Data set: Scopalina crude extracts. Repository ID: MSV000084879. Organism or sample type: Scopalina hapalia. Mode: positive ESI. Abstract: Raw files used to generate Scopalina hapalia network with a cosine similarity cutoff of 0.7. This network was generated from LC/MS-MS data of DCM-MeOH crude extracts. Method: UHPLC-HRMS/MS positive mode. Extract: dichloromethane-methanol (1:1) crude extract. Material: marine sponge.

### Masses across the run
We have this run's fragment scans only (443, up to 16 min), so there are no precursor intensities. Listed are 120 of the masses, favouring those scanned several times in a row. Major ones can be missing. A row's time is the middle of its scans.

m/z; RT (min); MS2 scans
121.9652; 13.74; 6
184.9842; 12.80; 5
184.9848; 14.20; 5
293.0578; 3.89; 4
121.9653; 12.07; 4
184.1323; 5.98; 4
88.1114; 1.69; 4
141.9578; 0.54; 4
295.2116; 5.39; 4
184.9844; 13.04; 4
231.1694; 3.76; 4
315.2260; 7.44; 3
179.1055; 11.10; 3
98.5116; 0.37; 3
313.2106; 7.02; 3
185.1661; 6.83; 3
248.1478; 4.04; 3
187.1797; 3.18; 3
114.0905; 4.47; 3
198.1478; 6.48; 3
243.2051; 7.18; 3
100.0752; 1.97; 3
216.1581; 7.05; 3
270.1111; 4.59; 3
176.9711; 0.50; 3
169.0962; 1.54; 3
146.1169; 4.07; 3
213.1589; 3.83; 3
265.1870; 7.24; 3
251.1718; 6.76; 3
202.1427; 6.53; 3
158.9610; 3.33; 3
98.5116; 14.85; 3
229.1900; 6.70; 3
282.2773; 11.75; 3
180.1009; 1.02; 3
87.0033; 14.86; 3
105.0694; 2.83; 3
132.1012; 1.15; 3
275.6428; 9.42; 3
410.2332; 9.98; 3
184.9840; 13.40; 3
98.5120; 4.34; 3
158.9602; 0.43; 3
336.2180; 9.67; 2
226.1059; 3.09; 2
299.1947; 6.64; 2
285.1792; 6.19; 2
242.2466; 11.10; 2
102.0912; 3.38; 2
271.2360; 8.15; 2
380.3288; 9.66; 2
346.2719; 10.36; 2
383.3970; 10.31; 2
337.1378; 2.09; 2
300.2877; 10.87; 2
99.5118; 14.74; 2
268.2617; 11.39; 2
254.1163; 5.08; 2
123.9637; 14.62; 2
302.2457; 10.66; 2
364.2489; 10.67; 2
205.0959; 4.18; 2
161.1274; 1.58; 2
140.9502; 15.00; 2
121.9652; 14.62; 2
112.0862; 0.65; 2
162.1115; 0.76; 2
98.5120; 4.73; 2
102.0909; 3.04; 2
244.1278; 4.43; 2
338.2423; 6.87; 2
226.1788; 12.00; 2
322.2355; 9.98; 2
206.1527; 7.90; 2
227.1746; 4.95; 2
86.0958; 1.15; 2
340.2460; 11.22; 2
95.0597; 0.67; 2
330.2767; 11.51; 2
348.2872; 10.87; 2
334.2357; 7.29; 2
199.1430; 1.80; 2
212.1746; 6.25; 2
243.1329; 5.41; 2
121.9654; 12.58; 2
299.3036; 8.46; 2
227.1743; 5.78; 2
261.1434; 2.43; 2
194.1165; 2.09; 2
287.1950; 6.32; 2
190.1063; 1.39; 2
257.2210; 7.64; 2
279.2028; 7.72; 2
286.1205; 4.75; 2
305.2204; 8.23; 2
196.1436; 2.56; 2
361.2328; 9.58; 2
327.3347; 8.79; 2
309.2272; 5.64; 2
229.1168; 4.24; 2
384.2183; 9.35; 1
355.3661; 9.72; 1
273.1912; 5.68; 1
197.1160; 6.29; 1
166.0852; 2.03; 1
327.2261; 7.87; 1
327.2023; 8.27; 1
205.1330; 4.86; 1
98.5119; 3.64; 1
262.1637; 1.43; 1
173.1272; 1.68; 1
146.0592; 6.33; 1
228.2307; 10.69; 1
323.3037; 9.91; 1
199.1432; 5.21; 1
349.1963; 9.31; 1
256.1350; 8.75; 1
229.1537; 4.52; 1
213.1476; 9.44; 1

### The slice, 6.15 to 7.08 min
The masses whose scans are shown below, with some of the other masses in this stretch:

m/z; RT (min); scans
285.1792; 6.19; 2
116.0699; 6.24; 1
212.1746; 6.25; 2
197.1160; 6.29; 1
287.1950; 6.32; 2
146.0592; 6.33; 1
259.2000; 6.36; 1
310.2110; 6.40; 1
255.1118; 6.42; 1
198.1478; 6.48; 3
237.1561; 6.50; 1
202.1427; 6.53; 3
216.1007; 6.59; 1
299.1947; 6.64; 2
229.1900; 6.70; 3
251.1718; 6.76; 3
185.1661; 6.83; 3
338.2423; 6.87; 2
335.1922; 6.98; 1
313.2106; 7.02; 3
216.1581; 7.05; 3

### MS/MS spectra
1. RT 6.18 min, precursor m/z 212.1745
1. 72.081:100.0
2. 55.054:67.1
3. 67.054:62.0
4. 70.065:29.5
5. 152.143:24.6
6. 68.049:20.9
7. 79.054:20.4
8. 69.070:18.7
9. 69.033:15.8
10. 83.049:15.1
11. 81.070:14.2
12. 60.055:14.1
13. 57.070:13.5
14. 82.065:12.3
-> Likely formula C11H21N3O ([M+H]+, ion C11H22N3O+).
Structure candidates for C11H21N3O [M+H]+, most likely first:
- 6-epi-monanchorin, CCCCCC1OC2CCC1NC(=N)N2 (26%)
- 5-pentyl-9-oxa-2,4-diazabicyclo[4.2.1]non-2-en-3-amine, CCCCCC1N=C(N)NC2CCC1O2 (9%)
- none of these (65%)
Peaks:
- 152.143 C10H18N+ (CH4N2O lost)
- 83.049 C5H7O+
- 82.065 C5H8N+
- 81.070 C6H9+
- 79.054 C6H7+
- 72.081 C4H10N+
- 70.065 C4H8N+
- 69.070 C5H9+
- 69.033 C4H5O+
- 68.049 C4H6N+
- 67.054 C5H7+
- 57.070 C4H9+
- 55.054 C4H7+

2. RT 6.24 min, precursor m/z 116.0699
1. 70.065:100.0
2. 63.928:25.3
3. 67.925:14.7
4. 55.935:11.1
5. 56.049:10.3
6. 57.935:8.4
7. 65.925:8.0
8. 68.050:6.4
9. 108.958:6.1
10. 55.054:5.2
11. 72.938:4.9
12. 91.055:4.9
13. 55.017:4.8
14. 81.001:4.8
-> Likely formula C5H9NO2 ([M+H]+, ion C5H10NO2+). Likely class: Carboxylic acids and derivatives.
Structure candidates for C5H9NO2 [M+H]+, most likely first:
- Proline, O=C(O)C1CCCN1 (26%)
- none of these (74%)
Peaks:
- 70.065 C4H8N+ (CH2O2 lost)
- 68.050 C4H6N+ (CH4O2 lost)
- 56.049 C3H6N+ (C2H4O2 lost)
- 55.054 C4H7+ (CH3NO2 lost)

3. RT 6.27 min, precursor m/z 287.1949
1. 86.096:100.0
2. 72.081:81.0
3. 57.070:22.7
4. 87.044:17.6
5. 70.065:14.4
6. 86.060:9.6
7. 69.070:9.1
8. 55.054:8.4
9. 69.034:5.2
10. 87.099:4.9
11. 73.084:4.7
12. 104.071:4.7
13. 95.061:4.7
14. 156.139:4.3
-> Likely formula C14H26N2O4 ([M+H]+, ion C14H27N2O4+).
Peaks:
- 156.139 C9H18NO+
- 104.071 C4H10NO2+
- 95.061 C5H7N2+
- 87.044 C4H7O2+
- 86.096 C5H12N+
- 86.060 C4H8NO+
- 72.081 C4H10N+
- 70.065 C4H8N+
- 69.070 C5H9+
- 69.034 C4H5O+
- 57.070 C4H9+
- 55.054 C4H7+

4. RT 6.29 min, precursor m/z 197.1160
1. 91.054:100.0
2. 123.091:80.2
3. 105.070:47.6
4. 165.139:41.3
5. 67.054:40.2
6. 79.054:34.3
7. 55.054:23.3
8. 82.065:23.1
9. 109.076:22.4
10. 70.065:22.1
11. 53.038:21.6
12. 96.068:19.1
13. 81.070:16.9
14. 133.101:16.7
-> Losses from the precursor: CH2O2 + H2O to 133.101. Small ions: 133.101 C10H13+, 123.091 C7H11N2+, 105.070 C8H9+, 91.054 C7H7+, 81.070 C6H9+, 79.054 C6H7+, 67.054 C5H7+, 55.054 C4H7+, 53.038 C4H5+.

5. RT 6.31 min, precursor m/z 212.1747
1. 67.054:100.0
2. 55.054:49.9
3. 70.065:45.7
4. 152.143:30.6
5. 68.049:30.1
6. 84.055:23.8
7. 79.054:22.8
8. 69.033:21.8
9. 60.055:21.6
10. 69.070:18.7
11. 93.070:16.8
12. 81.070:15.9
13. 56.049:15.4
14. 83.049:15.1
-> Tentatively 6-epi-monanchorin, CCCCCC1OC2CCC1NC(=N)N2 or a related isomer (C11H21N3O, [M+H]+).
Structure candidates for C11H21N3O [M+H]+, most likely first:
- 6-epi-monanchorin, CCCCCC1OC2CCC1NC(=N)N2 (26%)
- 5-pentyl-9-oxa-2,4-diazabicyclo[4.2.1]non-2-en-3-amine, CCCCCC1N=C(N)NC2CCC1O2 (9%)
- none of these (65%)
Peaks:
- 152.143 C10H18N+ (CH4N2O lost)
- 93.070 C7H9+
- 84.055 C3H6N3+
- 83.049 C5H7O+
- 81.070 C6H9+
- 79.054 C6H7+
- 70.065 C4H8N+
- 69.070 C5H9+
- 69.033 C4H5O+
- 68.049 C4H6N+
- 67.054 C5H7+
- 56.049 C3H6N+
- 55.054 C4H7+

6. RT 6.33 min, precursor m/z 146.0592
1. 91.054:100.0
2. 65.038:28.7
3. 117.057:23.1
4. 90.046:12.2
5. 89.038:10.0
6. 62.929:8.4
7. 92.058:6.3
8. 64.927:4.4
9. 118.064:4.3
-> Composition C9H8NO+; not identified further. Likely class: Indoles and derivatives.
Peaks:
- 117.057 C8H7N+•
- 91.054 C7H7+ (C2HNO lost)
- 90.046 C7H6+•
- 89.038 C7H5+ (C2H3NO lost)
- 65.038 C5H5+ (C4H3NO lost)

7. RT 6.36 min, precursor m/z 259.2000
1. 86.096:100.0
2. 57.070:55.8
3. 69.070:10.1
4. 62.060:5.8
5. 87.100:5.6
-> Likely formula C13H26N2O3 ([M+H]+, ion C13H27N2O3+). Likely class: Carboxylic acids and derivatives.
Peaks:
- 86.096 C5H12N+
- 69.070 C5H9+
- 62.060 C2H8NO+
- 57.070 C4H9+

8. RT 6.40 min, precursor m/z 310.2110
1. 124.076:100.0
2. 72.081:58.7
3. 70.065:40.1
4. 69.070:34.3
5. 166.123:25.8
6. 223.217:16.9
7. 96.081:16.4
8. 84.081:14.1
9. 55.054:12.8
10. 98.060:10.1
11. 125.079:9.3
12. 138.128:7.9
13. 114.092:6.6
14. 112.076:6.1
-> Small ions: 166.123 C10H16NO+, 138.128 C9H16N+, 124.076 C7H10NO+, 114.092 C6H12NO+, 112.076 C6H10NO+, 98.060 C5H8NO+, 96.081 C6H10N+, 84.081 C5H10N+, 72.081 C4H10N+, 70.065 C4H8N+, 69.070 C5H9+, 55.054 C4H7+. Formula candidates: C16H28N3O3+ 0.36.

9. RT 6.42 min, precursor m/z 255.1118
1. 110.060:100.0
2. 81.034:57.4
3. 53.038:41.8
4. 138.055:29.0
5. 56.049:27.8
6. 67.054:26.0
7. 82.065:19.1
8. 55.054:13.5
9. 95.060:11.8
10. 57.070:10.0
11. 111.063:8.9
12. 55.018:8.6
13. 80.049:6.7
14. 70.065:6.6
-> Tentatively O=C1NCCC=C1CC(=O)c1c[nH]c2ccccc12 (C15H14N2O2, [M+H]+).
Structure candidates for C15H14N2O2 [M+H]+, most likely first:
- O=C1NCCC=C1CC(=O)c1c[nH]c2ccccc12 (68%)
- none of these (32%)
Peaks:
- 138.055 C7H8NO2+
- 110.060 C6H8NO+
- 95.060 C5H7N2+
- 82.065 C5H8N+
- 81.034 C5H5O+
- 80.049 C5H6N+
- 70.065 C4H8N+
- 67.054 C5H7+
- 57.070 C4H9+
- 56.049 C3H6N+
- 55.054 C4H7+
- 55.018 C3H3O+
- 53.038 C4H5+

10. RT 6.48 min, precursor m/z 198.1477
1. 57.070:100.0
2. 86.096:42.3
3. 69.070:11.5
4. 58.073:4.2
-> Composition C11H20NO2+; not identified further. Likely class: Carboxylic acids and derivatives.
Peaks:
- 86.096 C5H12N+
- 69.070 C5H9+
- 57.070 C4H9+

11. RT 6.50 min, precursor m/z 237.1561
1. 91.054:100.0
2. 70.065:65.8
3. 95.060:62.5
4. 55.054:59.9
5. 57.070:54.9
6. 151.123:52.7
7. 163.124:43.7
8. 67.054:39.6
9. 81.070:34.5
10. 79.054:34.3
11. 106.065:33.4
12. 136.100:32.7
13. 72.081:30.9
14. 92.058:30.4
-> Small ions: 81.070 C6H9+, 72.081 C4H10N+, 70.065 C4H8N+, 67.054 C5H7+, 57.070 C4H9+, 55.054 C4H7+.

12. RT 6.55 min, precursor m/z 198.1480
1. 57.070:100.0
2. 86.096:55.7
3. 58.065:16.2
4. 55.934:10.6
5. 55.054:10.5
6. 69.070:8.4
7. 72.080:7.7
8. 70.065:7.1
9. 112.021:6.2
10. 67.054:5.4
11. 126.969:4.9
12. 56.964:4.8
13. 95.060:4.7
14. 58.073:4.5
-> Tentative composition C11H20NO2+. This scan alone may not settle the call.
Peaks:
- 69.070 C5H9+
- 67.054 C5H7+
- 57.070 C4H9+
- 55.054 C4H7+

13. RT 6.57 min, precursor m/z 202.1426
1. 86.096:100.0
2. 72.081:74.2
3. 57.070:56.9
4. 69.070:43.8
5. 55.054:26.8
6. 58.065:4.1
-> Likely formula C10H19NO3 ([M+H]+, ion C10H20NO3+). Likely class: Carboxylic acids and derivatives.
Peaks:
- 86.096 C5H12N+
- 72.081 C4H10N+
- 69.070 C5H9+
- 58.065 C3H8N+
- 57.070 C4H9+
- 55.054 C4H7+

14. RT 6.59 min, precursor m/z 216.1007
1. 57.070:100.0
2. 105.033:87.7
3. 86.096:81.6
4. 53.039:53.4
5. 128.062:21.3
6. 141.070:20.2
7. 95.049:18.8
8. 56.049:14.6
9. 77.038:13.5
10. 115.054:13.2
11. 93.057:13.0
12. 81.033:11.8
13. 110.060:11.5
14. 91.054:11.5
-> Composition C13H14NO2+; not identified further.
Peaks:
- 141.070 C11H9+ (C2H5NO2 lost)
- 128.062 C10H8+•
- 115.054 C9H7+
- 110.060 C6H8NO+
- 105.033 C7H5O+
- 95.049 C6H7O+
- 93.057 C6H7N+•
- 91.054 C7H7+
- 81.033 C5H5O+
- 77.038 C6H5+
- 57.070 C4H9+
- 56.049 C3H6N+
- 53.039 C4H5+

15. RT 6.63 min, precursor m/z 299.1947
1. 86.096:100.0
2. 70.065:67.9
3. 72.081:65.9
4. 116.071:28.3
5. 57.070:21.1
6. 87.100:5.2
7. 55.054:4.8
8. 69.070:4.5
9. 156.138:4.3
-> Likely formula C15H26N2O4 ([M+H]+, ion C15H27N2O4+). Likely class: Carboxylic acids and derivatives.
Peaks:
- 156.138 C9H18NO+
- 116.071 C5H10NO2+
- 86.096 C5H12N+
- 72.081 C4H10N+
- 70.065 C4H8N+
- 69.070 C5H9+
- 57.070 C4H9+
- 55.054 C4H7+

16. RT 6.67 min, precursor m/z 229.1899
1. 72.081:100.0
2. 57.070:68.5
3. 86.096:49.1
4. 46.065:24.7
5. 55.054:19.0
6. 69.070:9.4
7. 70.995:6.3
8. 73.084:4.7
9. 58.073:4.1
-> Likely formula C12H24N2O2 ([M+H]+, ion C12H25N2O2+). Likely class: Carboxylic acids and derivatives.
Peaks:
- 86.096 C5H12N+
- 72.081 C4H10N+
- 69.070 C5H9+
- 57.070 C4H9+
- 55.054 C4H7+
- 46.065 C2H8N+

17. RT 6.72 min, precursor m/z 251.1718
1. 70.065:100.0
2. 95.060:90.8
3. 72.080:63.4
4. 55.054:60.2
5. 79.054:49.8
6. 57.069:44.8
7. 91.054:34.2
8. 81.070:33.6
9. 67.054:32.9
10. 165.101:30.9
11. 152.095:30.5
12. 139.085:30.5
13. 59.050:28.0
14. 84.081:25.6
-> Elutes with scan 16, and together they fit one molecule, C12H24N2O2, as [M+H]+ there and [M+Na]+ here. So this ion is probably C12H24N2NaO2+.
Peaks:
- 139.085 C7H11N2O+
- 95.060 C5H7N2+
- 91.054 C7H7+
- 84.081 C5H10N+
- 81.070 C6H9+
- 79.054 C6H7+
- 72.080 C4H10N+
- 70.065 C4H8N+
- 67.054 C5H7+
- 59.050 C3H7O+
- 57.069 C4H9+
- 55.054 C4H7+

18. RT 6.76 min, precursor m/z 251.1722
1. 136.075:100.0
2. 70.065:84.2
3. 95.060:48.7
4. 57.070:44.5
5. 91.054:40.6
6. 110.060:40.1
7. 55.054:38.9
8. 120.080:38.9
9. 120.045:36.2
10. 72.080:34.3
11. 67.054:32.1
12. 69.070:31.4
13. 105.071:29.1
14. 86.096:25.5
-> Elutes with scan 16, and together they fit one molecule, C12H24N2O2, as [M+H]+ there and [M+Na]+ here. So this ion is probably C12H24N2NaO2+.
Peaks:
- 136.075 C8H10NO+
- 120.080 C8H10N+
- 110.060 C6H8NO+
- 95.060 C5H7N2+
- 91.054 C7H7+
- 86.096 C5H12N+
- 72.080 C4H10N+
- 70.065 C4H8N+
- 69.070 C5H9+
- 67.054 C5H7+
- 57.070 C4H9+
- 55.054 C4H7+

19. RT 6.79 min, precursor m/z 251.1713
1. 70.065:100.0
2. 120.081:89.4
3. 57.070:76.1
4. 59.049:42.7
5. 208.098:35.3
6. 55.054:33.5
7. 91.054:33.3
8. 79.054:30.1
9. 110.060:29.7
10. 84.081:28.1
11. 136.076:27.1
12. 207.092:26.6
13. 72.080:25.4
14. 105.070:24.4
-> Appears at about the same time as scan 16, and together they fit one molecule, C12H24N2O2, as [M+H]+ there and [M+Na]+ here. From this scan alone: Small ions: 84.081 C5H10N+, 72.080 C4H10N+, 70.065 C4H8N+, 59.049 C3H7O+, 57.070 C4H9+, 55.054 C4H7+.

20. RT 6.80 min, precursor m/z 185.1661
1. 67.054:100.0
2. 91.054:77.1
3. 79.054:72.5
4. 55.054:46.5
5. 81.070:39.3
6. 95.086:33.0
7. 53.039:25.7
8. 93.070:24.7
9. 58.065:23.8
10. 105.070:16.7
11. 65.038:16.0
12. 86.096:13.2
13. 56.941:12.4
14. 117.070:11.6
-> Small ions: 95.086 C7H11+, 86.096 C5H12N+, 81.070 C6H9+, 67.054 C5H7+, 58.065 C3H8N+, 55.054 C4H7+, 53.039 C4H5+.

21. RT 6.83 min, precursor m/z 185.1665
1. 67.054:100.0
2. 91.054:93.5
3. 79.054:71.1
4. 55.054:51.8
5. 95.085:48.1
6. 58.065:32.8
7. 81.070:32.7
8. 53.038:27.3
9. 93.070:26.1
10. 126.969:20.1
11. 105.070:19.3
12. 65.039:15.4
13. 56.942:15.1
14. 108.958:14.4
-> Small ions: 95.085 C7H11+, 81.070 C6H9+, 67.054 C5H7+, 58.065 C3H8N+, 55.054 C4H7+, 53.038 C4H5+.

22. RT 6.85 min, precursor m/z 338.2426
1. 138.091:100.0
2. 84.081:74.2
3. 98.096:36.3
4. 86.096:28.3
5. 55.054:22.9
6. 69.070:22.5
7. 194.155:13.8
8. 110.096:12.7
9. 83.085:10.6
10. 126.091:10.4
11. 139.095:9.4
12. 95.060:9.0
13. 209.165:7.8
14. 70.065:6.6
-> Small ions: 138.091 C8H12NO+, 126.091 C7H12NO+, 110.096 C7H12N+, 98.096 C6H12N+, 95.060 C5H7N2+, 86.096 C5H12N+, 84.081 C5H10N+, 83.085 C6H11+, 70.065 C4H8N+, 69.070 C5H9+, 55.054 C4H7+. Formula candidates: C18H32N3O3+ 0.09.

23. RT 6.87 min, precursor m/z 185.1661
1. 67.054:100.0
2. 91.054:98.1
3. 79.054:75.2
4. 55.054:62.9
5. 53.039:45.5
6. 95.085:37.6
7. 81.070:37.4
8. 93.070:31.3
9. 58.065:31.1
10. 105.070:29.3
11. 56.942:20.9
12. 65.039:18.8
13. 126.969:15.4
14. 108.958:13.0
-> Small ions: 95.085 C7H11+, 81.070 C6H9+, 67.054 C5H7+, 58.065 C3H8N+, 55.054 C4H7+, 53.039 C4H5+.

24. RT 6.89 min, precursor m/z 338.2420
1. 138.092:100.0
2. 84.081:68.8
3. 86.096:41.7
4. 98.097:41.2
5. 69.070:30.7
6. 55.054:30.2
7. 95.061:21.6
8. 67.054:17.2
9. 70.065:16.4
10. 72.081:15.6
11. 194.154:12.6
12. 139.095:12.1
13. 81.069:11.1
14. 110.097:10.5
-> Formula candidates: C18H32N3O3+ 0.51. If right, neutral C18H31N3O3, [M+H]+. Assuming C18H32N3O3+: fragments: 194.154 C12H20NO+, 138.092 C8H12NO+, 110.097 C7H12N+, 98.097 C6H12N+, 95.061 C5H7N2+, 86.096 C5H12N+, 84.081 C5H10N+, 81.069 C6H9+, 72.081 C4H10N+, 70.065 C4H8N+, 69.070 C5H9+, 67.054 C5H7+, 55.054 C4H7+.

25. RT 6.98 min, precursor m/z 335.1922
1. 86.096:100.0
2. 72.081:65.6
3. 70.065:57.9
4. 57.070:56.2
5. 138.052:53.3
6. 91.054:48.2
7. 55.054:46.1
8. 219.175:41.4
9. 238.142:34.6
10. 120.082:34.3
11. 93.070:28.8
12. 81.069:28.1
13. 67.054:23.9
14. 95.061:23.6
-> Likely formula C16H28N2O4 ([M+Na]+, ion C16H28N2NaO4+). Likely class: Carboxylic acids and derivatives. This ion alone may not settle the call.
Peaks:
- 138.052 C5H9NNaO2+
- 95.061 C5H7N2+
- 93.070 C7H9+
- 91.054 C7H7+
- 86.096 C5H12N+
- 81.069 C6H9+
- 72.081 C4H10N+
- 70.065 C4H8N+
- 67.054 C5H7+
- 57.070 C4H9+
- 55.054 C4H7+

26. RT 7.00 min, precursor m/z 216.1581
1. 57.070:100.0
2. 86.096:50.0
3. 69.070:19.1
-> Likely formula C11H21NO3 ([M+H]+, ion C11H22NO3+). Likely class: Carboxylic acids and derivatives.
Peaks:
- 86.096 C5H12N+
- 69.070 C5H9+
- 57.070 C4H9+

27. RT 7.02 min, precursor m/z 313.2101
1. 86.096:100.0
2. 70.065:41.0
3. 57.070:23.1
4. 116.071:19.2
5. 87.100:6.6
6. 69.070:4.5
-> Elutes with scan 25, and together they fit one molecule, C16H28N2O4, as [M+Na]+ there and [M+H]+ here. So this ion is probably C16H29N2O4+.
Structure candidates for C16H28N2O4 [M+H]+, most likely first:
- CCC(C)C(=O)NC(C(=O)N1CCCC1C(=O)O)C(C)CC (in silico) (11%)
- none of these (89%)
Peaks:
- 116.071 C5H10NO2+
- 86.096 C5H12N+
- 70.065 C4H8N+
- 69.070 C5H9+
- 57.070 C4H9+

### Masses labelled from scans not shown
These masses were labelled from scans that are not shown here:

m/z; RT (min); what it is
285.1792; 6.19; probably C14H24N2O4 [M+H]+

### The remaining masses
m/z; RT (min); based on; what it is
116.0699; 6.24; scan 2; probably C5H9NO2 [M+H]+
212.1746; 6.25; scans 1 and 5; tentatively 6-epi-monanchorin or an isomer, C11H21N3O [M+H]+
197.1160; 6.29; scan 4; unassigned
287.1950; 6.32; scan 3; probably C14H26N2O4 [M+H]+
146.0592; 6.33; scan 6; C9H8NO+
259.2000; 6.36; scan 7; probably C13H26N2O3 [M+H]+
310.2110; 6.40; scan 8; unassigned
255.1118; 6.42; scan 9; tentatively O=C1NCCC=C1CC(=O)c1c[nH]c2ccccc12, C15H14N2O2 [M+H]+
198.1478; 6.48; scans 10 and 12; C11H20NO2+
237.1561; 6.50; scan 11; unassigned
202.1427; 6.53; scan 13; probably C10H19NO3 [M+H]+
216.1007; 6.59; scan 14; C13H14NO2+
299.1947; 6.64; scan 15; probably C15H26N2O4 [M+H]+
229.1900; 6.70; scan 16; probably C12H24N2O2 [M+H]+
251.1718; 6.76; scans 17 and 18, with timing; probably [M+Na]+ of the molecule that gives 229.1900 (C12H24N2O2)
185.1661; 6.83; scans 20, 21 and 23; unassigned
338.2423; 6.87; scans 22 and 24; unassigned
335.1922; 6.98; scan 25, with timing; probably [M+Na]+ of the molecule that gives 313.2106 (C16H28N2O4)
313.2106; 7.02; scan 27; probably C16H28N2O4 [M+H]+
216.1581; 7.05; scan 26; probably C11H21NO3 [M+H]+

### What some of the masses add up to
- At 6.70 min, 2 masses probably come from one molecule, C12H24N2O2: 229.1900 [M+H]+ and 251.1718 [M+Na]+.
- At 7.02 min, 2 masses probably come from one molecule, C16H28N2O4: 313.2106 [M+H]+ and 335.1922 [M+Na]+.